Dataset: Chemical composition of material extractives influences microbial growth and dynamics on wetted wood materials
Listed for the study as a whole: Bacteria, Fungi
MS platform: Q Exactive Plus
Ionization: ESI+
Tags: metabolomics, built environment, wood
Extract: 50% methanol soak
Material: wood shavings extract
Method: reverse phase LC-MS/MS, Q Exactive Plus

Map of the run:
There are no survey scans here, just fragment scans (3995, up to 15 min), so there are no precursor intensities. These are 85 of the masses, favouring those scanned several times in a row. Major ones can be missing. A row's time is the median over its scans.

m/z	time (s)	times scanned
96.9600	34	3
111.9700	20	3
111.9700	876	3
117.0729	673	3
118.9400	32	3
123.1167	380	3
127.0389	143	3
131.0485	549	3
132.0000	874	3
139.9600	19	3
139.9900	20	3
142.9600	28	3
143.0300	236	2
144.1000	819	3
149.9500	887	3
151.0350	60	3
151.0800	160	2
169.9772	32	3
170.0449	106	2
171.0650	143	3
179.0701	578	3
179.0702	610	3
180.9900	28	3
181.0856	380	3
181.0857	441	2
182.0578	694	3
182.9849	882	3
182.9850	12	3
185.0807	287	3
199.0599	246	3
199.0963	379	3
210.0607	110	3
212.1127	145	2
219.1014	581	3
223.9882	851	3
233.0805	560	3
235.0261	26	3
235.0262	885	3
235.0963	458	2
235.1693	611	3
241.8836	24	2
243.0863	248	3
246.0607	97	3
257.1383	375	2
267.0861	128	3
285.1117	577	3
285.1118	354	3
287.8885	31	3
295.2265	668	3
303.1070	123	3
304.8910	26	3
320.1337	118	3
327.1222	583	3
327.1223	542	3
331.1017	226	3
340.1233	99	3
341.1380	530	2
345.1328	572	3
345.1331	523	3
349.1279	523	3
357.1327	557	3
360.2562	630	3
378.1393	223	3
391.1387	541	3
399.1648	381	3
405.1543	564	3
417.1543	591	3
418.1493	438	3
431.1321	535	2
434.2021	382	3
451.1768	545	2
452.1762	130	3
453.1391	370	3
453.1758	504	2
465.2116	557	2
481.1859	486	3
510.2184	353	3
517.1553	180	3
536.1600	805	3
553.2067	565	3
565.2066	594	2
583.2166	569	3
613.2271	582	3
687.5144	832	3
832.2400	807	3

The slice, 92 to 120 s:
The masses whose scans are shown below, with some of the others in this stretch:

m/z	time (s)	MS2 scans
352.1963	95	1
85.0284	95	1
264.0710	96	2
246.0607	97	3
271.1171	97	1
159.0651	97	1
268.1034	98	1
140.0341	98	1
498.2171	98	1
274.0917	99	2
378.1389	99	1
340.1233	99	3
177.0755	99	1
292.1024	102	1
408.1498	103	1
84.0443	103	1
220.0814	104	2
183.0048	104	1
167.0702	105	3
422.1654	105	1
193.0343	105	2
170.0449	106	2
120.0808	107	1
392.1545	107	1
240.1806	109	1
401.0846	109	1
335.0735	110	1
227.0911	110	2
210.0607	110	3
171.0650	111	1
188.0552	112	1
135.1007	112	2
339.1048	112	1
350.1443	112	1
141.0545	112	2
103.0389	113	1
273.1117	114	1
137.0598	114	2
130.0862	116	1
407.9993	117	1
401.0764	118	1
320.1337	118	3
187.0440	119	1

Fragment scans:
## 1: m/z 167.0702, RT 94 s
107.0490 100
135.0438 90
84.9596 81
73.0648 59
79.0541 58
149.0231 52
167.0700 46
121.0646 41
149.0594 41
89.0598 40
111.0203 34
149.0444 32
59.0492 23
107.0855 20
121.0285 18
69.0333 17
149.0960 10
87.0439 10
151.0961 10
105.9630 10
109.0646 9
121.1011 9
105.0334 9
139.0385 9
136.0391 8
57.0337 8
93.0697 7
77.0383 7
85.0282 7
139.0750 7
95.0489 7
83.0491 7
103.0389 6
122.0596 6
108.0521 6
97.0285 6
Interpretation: Ion formula C9H11O3+; adduct and structure open. A better scan would help confirm this. Confidence 0.97.
Fragment ions:
167.0700 = C9H11O3+ (precursor)
149.0594 = C9H9O2+ loss of H2O
139.0750 = C8H11O2+ loss of CO
139.0385 = C7H7O3+ loss of C2H4
135.0438 = C8H7O2+ loss of CH4O
121.0646 = C8H9O+ loss of CH2O2
121.0285 = C7H5O2+ loss of C2H6O
109.0646 = C7H9O+ loss of C2H2O2
107.0490 = C7H7O+ loss of C2H4O2
105.0334 = C7H5O+ loss of C2H6O2
103.0389 = C4H7O3+ loss of C5H4
97.0285 = C5H5O2+ loss of C4H6O
95.0489 = C6H7O+ loss of C3H4O2
93.0697 = C7H9+ loss of C2H2O3
87.0439 = C4H7O2+ loss of C5H4O
85.0282 = C4H5O2+ loss of C5H6O
83.0491 = C5H7O+ loss of C4H4O2
79.0541 = C6H7+ loss of C3H4O3
77.0383 = C6H5+ loss of C3H6O3
69.0333 = C4H5O+ loss of C5H6O2
59.0492 = C3H7O+
57.0337 = C3H5O+

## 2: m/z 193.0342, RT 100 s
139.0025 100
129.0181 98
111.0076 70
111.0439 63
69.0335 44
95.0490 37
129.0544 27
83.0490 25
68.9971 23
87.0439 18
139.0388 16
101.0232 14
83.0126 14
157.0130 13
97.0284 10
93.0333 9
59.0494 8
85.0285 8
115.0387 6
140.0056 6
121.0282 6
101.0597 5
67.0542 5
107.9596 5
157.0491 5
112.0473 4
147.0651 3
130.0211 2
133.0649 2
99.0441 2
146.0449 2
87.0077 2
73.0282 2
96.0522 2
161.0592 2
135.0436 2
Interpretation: Likely formula C6H8O7 ([M+H]+, ion C6H9O7+). Confidence 0.97.
Candidates for C6H8O7 [M+H]+, with the chance of each:
Citric acid, O=C(O)CC(O)(CC(=O)O)C(=O)O: 0.48
2-(dioxiran-3-ylmethyl)-2-hydroxybutanedioic acid, O=C(O)CC(O)(CC1OO1)C(=O)O: 0.06
2-[(3R)-3,5,5-trihydroxy-2-oxooxolan-3-yl]acetic acid, O=C(O)CC1(O)CC(O)(O)OC1=O: 0.03
none of these: 0.43
Fragment ions:
157.0130 = C6H5O5+ loss of 2 H2O
129.0181 = C5H5O4+ loss of CH2O2 + H2O
115.0387 = C5H7O3+ loss of CH2O4
111.0076 = C5H3O3+
101.0232 = C4H5O3+ loss of C2H4O4
97.0284 = C5H5O2+ loss of CH4O5
87.0439 = C4H7O2+
85.0285 = C4H5O2+
83.0126 = C4H3O2+
69.0335 = C4H5O+
68.9971 = C3HO2+
59.0494 = C3H7O+

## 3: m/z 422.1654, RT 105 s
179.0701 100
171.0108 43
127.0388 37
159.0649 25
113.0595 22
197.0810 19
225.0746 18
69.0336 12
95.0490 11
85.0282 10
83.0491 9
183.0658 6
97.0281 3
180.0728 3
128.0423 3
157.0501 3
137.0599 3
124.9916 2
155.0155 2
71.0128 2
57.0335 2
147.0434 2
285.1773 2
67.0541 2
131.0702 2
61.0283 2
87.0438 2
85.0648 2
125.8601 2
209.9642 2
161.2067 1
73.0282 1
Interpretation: Likely formula C17H24O11 ([M+NH4]+, ion C17H28NO11+). Confidence 0.98.
Fragment ions:
225.0746 = C11H13O5+
197.0810 = C10H13O4+
183.0658 = C9H11O4+
179.0701 = C10H11O3+
159.0649 = C7H11O4+
127.0388 = C6H7O3+
113.0595 = C6H9O2+
95.0490 = C6H7O+
85.0282 = C4H5O2+
83.0491 = C5H7O+
69.0336 = C4H5O+

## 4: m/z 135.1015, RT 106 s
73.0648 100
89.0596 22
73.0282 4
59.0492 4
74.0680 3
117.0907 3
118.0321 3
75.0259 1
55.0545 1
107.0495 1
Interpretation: Ion formula C6H15O3+; adduct and structure open. Confidence 1.00. Likely class: Organooxygen compounds.
Fragment ions:
89.0596 = C4H9O2+ loss of C2H6O
73.0648 = C4H9O+ loss of C2H6O2
73.0282 = C3H5O2+

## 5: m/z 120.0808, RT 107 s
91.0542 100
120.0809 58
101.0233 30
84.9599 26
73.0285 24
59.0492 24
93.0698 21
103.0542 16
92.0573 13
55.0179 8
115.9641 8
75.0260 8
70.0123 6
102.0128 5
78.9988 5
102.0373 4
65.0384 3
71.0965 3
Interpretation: Ion formula C8H10N+; adduct and structure open. Confidence 1.00.
Fragment ions:
120.0809 = C8H10N+ (precursor)
103.0542 = C8H7+ loss of NH3
93.0698 = C7H9+ loss of HCN
91.0542 = C7H7+ loss of CH3N

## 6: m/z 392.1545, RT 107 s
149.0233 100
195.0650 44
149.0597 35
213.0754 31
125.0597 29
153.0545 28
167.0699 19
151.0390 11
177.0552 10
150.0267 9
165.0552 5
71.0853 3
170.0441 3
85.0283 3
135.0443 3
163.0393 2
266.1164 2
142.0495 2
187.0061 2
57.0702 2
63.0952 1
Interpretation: Likely formula C16H22O10 ([M+NH4]+, ion C16H26NO10+). Confidence 0.94.
Fragment ions:
213.0754 = C10H13O5+
195.0650 = C10H11O4+
177.0552 = C10H9O3+
167.0699 = C9H11O3+
165.0552 = C9H9O3+
153.0545 = C8H9O3+
151.0390 = C8H7O3+
149.0597 = C9H9O2+
149.0233 = C8H5O3+
125.0597 = C7H9O2+

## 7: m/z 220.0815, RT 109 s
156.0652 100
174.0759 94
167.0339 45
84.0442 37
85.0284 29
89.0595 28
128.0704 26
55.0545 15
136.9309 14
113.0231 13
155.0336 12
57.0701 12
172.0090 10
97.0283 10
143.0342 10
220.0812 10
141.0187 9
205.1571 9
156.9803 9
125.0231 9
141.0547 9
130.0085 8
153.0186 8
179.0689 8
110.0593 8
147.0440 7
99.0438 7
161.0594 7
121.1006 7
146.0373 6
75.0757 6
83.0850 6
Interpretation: Likely formula C8H13NO6 ([M+H]+, ion C8H14NO6+). Confidence 0.95. Likely class: Carboxylic acids and derivatives.
Candidates for C8H13NO6 [M+H]+, with the chance of each:
2-(1-carboxyethylamino)pentanedioic acid, CC(NC(CCC(=O)O)C(=O)O)C(=O)O: 0.19
none of these: 0.81
Fragment ions:
220.0812 = C8H14NO6+ (precursor)
174.0759 = C7H12NO4+ loss of CH2O2
167.0339 = C8H7O4+ loss of 2 H2O + NH3
156.0652 = C7H10NO3+ loss of CH2O2 + H2O
155.0336 = C7H7O4+
153.0186 = C7H5O4+
143.0342 = C6H7O4+ loss of C2H7NO2
141.0547 = C7H9O3+ loss of CH5NO3
141.0187 = C6H5O4+
128.0704 = C6H10NO2+ loss of C2H4O4
125.0231 = C6H5O3+
113.0231 = C5H5O3+
110.0593 = C6H8NO+
99.0438 = C5H7O2+
97.0283 = C5H5O2+
89.0595 = C4H9O2+
85.0284 = C4H5O2+
84.0442 = C4H6NO+
83.0850 = C6H11+
57.0701 = C4H9+
55.0545 = C4H7+

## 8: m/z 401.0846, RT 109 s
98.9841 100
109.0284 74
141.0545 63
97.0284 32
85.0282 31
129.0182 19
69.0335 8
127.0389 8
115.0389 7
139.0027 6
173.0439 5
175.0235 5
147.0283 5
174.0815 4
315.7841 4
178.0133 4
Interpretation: Fragments with one fitting formula: 127.0389 C6H7O3+, 115.0389 C5H7O3+, 109.0284 C6H5O2+, 85.0282 C4H5O2+. Formula candidates: C13H22O12P+, score 0.44; C18H18NaO9+, score 0.40. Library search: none.

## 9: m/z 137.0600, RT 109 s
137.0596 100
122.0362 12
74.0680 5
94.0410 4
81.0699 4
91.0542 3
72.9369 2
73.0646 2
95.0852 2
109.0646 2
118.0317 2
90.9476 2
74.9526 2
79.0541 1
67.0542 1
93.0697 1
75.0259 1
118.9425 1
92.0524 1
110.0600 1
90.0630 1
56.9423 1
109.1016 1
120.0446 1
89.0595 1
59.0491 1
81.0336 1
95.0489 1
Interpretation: Ion formula C8H9O2+; adduct and structure open. Possibly formed in the source. Confidence 0.99.
Fragment ions:
137.0596 = C8H9O2+ (precursor)
122.0362 = C7H6O2+•
109.0646 = C7H9O+ loss of CO
95.0489 = C6H7O+ loss of C2H2O
94.0410 = C6H6O+•
93.0697 = C7H9+ loss of CO2
91.0542 = C7H7+ loss of CH2O2
81.0699 = C6H9+ loss of C2O2
81.0336 = C5H5O+ loss of C3H4O
79.0541 = C6H7+ loss of C2H2O2
67.0542 = C5H7+ loss of C3H2O2

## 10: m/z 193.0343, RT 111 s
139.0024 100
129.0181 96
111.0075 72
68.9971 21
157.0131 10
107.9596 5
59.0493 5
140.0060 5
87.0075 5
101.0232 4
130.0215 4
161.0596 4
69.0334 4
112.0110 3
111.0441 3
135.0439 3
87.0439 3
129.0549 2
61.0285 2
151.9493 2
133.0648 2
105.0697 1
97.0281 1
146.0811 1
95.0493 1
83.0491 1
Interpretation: Neutral formula C6H8O7 ([M+H]+); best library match Citric acid, SMILES O=C(O)CC(O)(CC(=O)O)C(=O)O. Belongs to Carboxylic acids and derivatives.
Fragment ions:
157.0131 = C6H5O5+ loss of 2 H2O
129.0181 = C5H5O4+ loss of CH2O2 + H2O
111.0075 = C5H3O3+
87.0075 = C3H3O3+
68.9971 = C3HO2+

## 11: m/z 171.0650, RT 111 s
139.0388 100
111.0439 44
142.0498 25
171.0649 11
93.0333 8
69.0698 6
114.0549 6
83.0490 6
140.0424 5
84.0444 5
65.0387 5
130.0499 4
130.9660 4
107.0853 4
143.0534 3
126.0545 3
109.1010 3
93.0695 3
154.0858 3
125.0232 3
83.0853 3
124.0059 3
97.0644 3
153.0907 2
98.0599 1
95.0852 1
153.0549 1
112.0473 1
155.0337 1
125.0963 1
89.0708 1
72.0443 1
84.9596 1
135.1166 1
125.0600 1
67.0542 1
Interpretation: Likely formula C8H10O4 ([M+H]+, ion C8H11O4+). Confidence 0.88.
Fragment ions:
171.0649 = C8H11O4+ (precursor)
139.0388 = C7H7O3+ loss of CH4O
111.0439 = C6H7O2+ loss of C2H4O2
93.0333 = C6H5O+ loss of C2H6O3
83.0490 = C5H7O+ loss of C3H4O3
69.0698 = C5H9+
65.0387 = C5H5+

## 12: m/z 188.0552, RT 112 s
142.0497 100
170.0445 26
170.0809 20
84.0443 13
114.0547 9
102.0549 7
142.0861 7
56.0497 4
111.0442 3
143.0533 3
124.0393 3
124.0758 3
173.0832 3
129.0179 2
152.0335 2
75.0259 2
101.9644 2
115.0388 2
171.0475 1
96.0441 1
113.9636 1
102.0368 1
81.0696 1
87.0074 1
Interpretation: Ion formula C7H10NO5+; adduct and structure open. Confidence 0.99. Likely class: Carboxylic acids and derivatives.
Candidates for C7H9NO5 [M+H]+, with the chance of each:
Macpca, O=C(O)CC(=O)NC1(C(=O)O)CC1: 0.22
none of these: 0.78
Fragment ions:
170.0445 = C7H8NO4+ loss of H2O
142.0497 = C6H8NO3+ loss of CH2O2
114.0547 = C5H8NO2+ loss of C2H2O3
102.0549 = C4H8NO2+ loss of C3H2O3
84.0443 = C4H6NO+

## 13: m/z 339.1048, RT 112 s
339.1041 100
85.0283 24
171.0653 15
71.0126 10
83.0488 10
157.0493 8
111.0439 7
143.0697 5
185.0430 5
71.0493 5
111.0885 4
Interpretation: Best ion formula, uncertain: C14H20NaO8+. Confidence 0.51.
Candidates for C14H20O8 [M+Na]+, with the chance of each:
Cimidahurinine, OCCc1ccc(O)c(OC2OC(CO)C(O)C(O)C2O)c1: 0.12
none of these: 0.88
Fragment ions:
339.1041 = C14H20NaO8+ (precursor)
171.0653 = C8H11O4+
157.0493 = C7H9O4+
143.0697 = C7H11O3+
111.0439 = C6H7O2+
85.0283 = C4H5O2+
83.0488 = C5H7O+
71.0493 = C4H7O+
71.0126 = C3H3O2+

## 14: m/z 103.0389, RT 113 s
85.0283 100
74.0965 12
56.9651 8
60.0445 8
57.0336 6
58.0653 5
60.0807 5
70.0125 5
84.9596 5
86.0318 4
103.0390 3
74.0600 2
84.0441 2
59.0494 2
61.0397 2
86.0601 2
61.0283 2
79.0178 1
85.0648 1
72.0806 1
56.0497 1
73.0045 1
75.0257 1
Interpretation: Likely formula C4H6O3 ([M+H]+, ion C4H7O3+). Confidence 0.98.
Candidates for C4H6O3 [M+H]+, with the chance of each:
Acetoacetic acid, CC(=O)CC(=O)O: 0.29
T-HCA, O=C(O)C=CCO: 0.08
none of these: 0.63
Fragment ions:
103.0390 = C4H7O3+ (precursor)
85.0283 = C4H5O2+ loss of H2O
57.0336 = C3H5O+ loss of CH2O2

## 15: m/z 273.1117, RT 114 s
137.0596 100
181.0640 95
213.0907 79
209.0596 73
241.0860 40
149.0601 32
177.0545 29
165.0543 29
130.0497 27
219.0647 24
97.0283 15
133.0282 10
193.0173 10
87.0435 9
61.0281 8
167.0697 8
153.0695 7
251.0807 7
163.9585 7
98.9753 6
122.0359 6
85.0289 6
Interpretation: Ion formula C16H17O4+; adduct and structure open. Confidence 0.99.
Fragment ions:
241.0860 = C15H13O3+ loss of CH4O
219.0647 = C12H11O4+ loss of C4H6
213.0907 = C14H13O2+ loss of C2H4O2
209.0596 = C14H9O2+
181.0640 = C13H9O+ loss of C3H8O3
177.0545 = C10H9O3+ loss of C6H8O
167.0697 = C9H11O3+
165.0543 = C9H9O3+
153.0695 = C12H9+
149.0601 = C9H9O2+
137.0596 = C8H9O2+
133.0282 = C8H5O2+
97.0283 = C5H5O2+
87.0435 = C4H7O2+
85.0289 = C4H5O2+
61.0281 = C2H5O2+

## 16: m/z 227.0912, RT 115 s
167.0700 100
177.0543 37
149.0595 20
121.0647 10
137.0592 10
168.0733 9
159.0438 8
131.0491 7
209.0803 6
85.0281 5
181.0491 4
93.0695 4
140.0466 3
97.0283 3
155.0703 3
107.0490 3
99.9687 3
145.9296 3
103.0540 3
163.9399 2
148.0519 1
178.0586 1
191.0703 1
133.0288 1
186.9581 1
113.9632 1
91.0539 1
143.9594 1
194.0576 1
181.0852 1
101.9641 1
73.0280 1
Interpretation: Likely formula C11H14O5 ([M+H]+, ion C11H15O5+). Confidence 0.98.
Fragment ions:
209.0803 = C11H13O4+ loss of H2O
177.0543 = C10H9O3+
167.0700 = C9H11O3+ loss of C2H4O2
159.0438 = C10H7O2+
149.0595 = C9H9O2+ loss of C2H6O3
137.0592 = C8H9O2+ loss of C3H6O3
131.0491 = C9H7O+
121.0647 = C8H9O+
85.0281 = C4H5O2+

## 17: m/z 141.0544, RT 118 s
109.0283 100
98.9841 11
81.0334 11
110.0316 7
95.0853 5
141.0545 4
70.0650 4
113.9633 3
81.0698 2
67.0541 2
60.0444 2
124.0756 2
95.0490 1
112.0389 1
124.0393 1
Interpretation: Likely formula C7H8O3 ([M+H]+, ion C7H9O3+). Confidence 0.93.
Candidates for C7H8O3 [M+H]+, with the chance of each:
2-Methoxyhydroquinone, COc1cc(O)ccc1O: 0.27
3-Methoxycatechol, COc1cccc(O)c1O: 0.05
4-methoxybenzene-1,3-diol, COc1ccc(O)cc1O: 0.05
2-methoxyresorcinol, COc1c(O)cccc1O: 0.04
methyl (2E,4E)-6-oxohexa-2,4-dienoate, COC(=O)C=CC=CC=O: 0.04
none of these: 0.55
Fragment ions:
141.0545 = C7H9O3+ (precursor)
109.0283 = C6H5O2+ loss of CH4O
81.0334 = C5H5O+ loss of C2H4O2

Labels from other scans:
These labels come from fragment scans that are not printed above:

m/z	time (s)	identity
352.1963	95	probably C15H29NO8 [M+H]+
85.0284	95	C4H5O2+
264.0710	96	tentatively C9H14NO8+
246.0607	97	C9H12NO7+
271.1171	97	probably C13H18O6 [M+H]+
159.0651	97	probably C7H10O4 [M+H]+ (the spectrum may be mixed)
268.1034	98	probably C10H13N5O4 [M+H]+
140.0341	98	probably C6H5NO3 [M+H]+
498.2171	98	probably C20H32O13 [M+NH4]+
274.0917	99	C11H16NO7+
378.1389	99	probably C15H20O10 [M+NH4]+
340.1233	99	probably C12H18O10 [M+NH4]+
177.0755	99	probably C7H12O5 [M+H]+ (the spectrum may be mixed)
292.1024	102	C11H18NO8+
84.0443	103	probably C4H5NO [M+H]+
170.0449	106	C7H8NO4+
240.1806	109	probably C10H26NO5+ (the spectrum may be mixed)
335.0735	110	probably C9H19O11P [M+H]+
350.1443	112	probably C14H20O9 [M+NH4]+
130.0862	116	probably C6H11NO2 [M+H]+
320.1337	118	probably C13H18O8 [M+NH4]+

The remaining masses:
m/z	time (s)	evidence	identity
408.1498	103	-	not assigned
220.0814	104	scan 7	probably C8H13NO6 [M+H]+
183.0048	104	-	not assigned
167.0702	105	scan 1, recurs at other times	probably C9H11O3+ (perhaps background, or a peak's tail)
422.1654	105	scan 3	probably C17H24O11 [M+NH4]+
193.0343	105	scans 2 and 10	putatively Citric acid, C6H8O7 [M+H]+
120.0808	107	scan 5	C8H10N+
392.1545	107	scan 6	probably C16H22O10 [M+NH4]+
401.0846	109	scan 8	not assigned
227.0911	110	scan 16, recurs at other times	probably C11H14O5 [M+H]+ (perhaps background, or a peak's tail)
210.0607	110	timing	probably [M+NH4]+ of the molecule that gives 193.0343 (putatively Citric acid)
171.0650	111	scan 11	probably C8H10O4 [M+H]+
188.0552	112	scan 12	C7H10NO5+
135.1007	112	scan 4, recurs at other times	C6H15O3+ (perhaps background, or a peak's tail)
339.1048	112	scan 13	tentatively C14H20NaO8+
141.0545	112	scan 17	probably C7H8O3 [M+H]+
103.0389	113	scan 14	probably C4H6O3 [M+H]+
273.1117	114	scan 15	C16H17O4+
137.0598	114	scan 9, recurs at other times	C8H9O2+ (perhaps background, or a peak's tail)
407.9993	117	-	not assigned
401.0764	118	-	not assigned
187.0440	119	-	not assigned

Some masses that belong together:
- At 105 s, 2 masses probably come from one molecule, putatively Citric acid (C6H8O7): 193.0343 [M+H]+ and 210.0607 [M+NH4]+.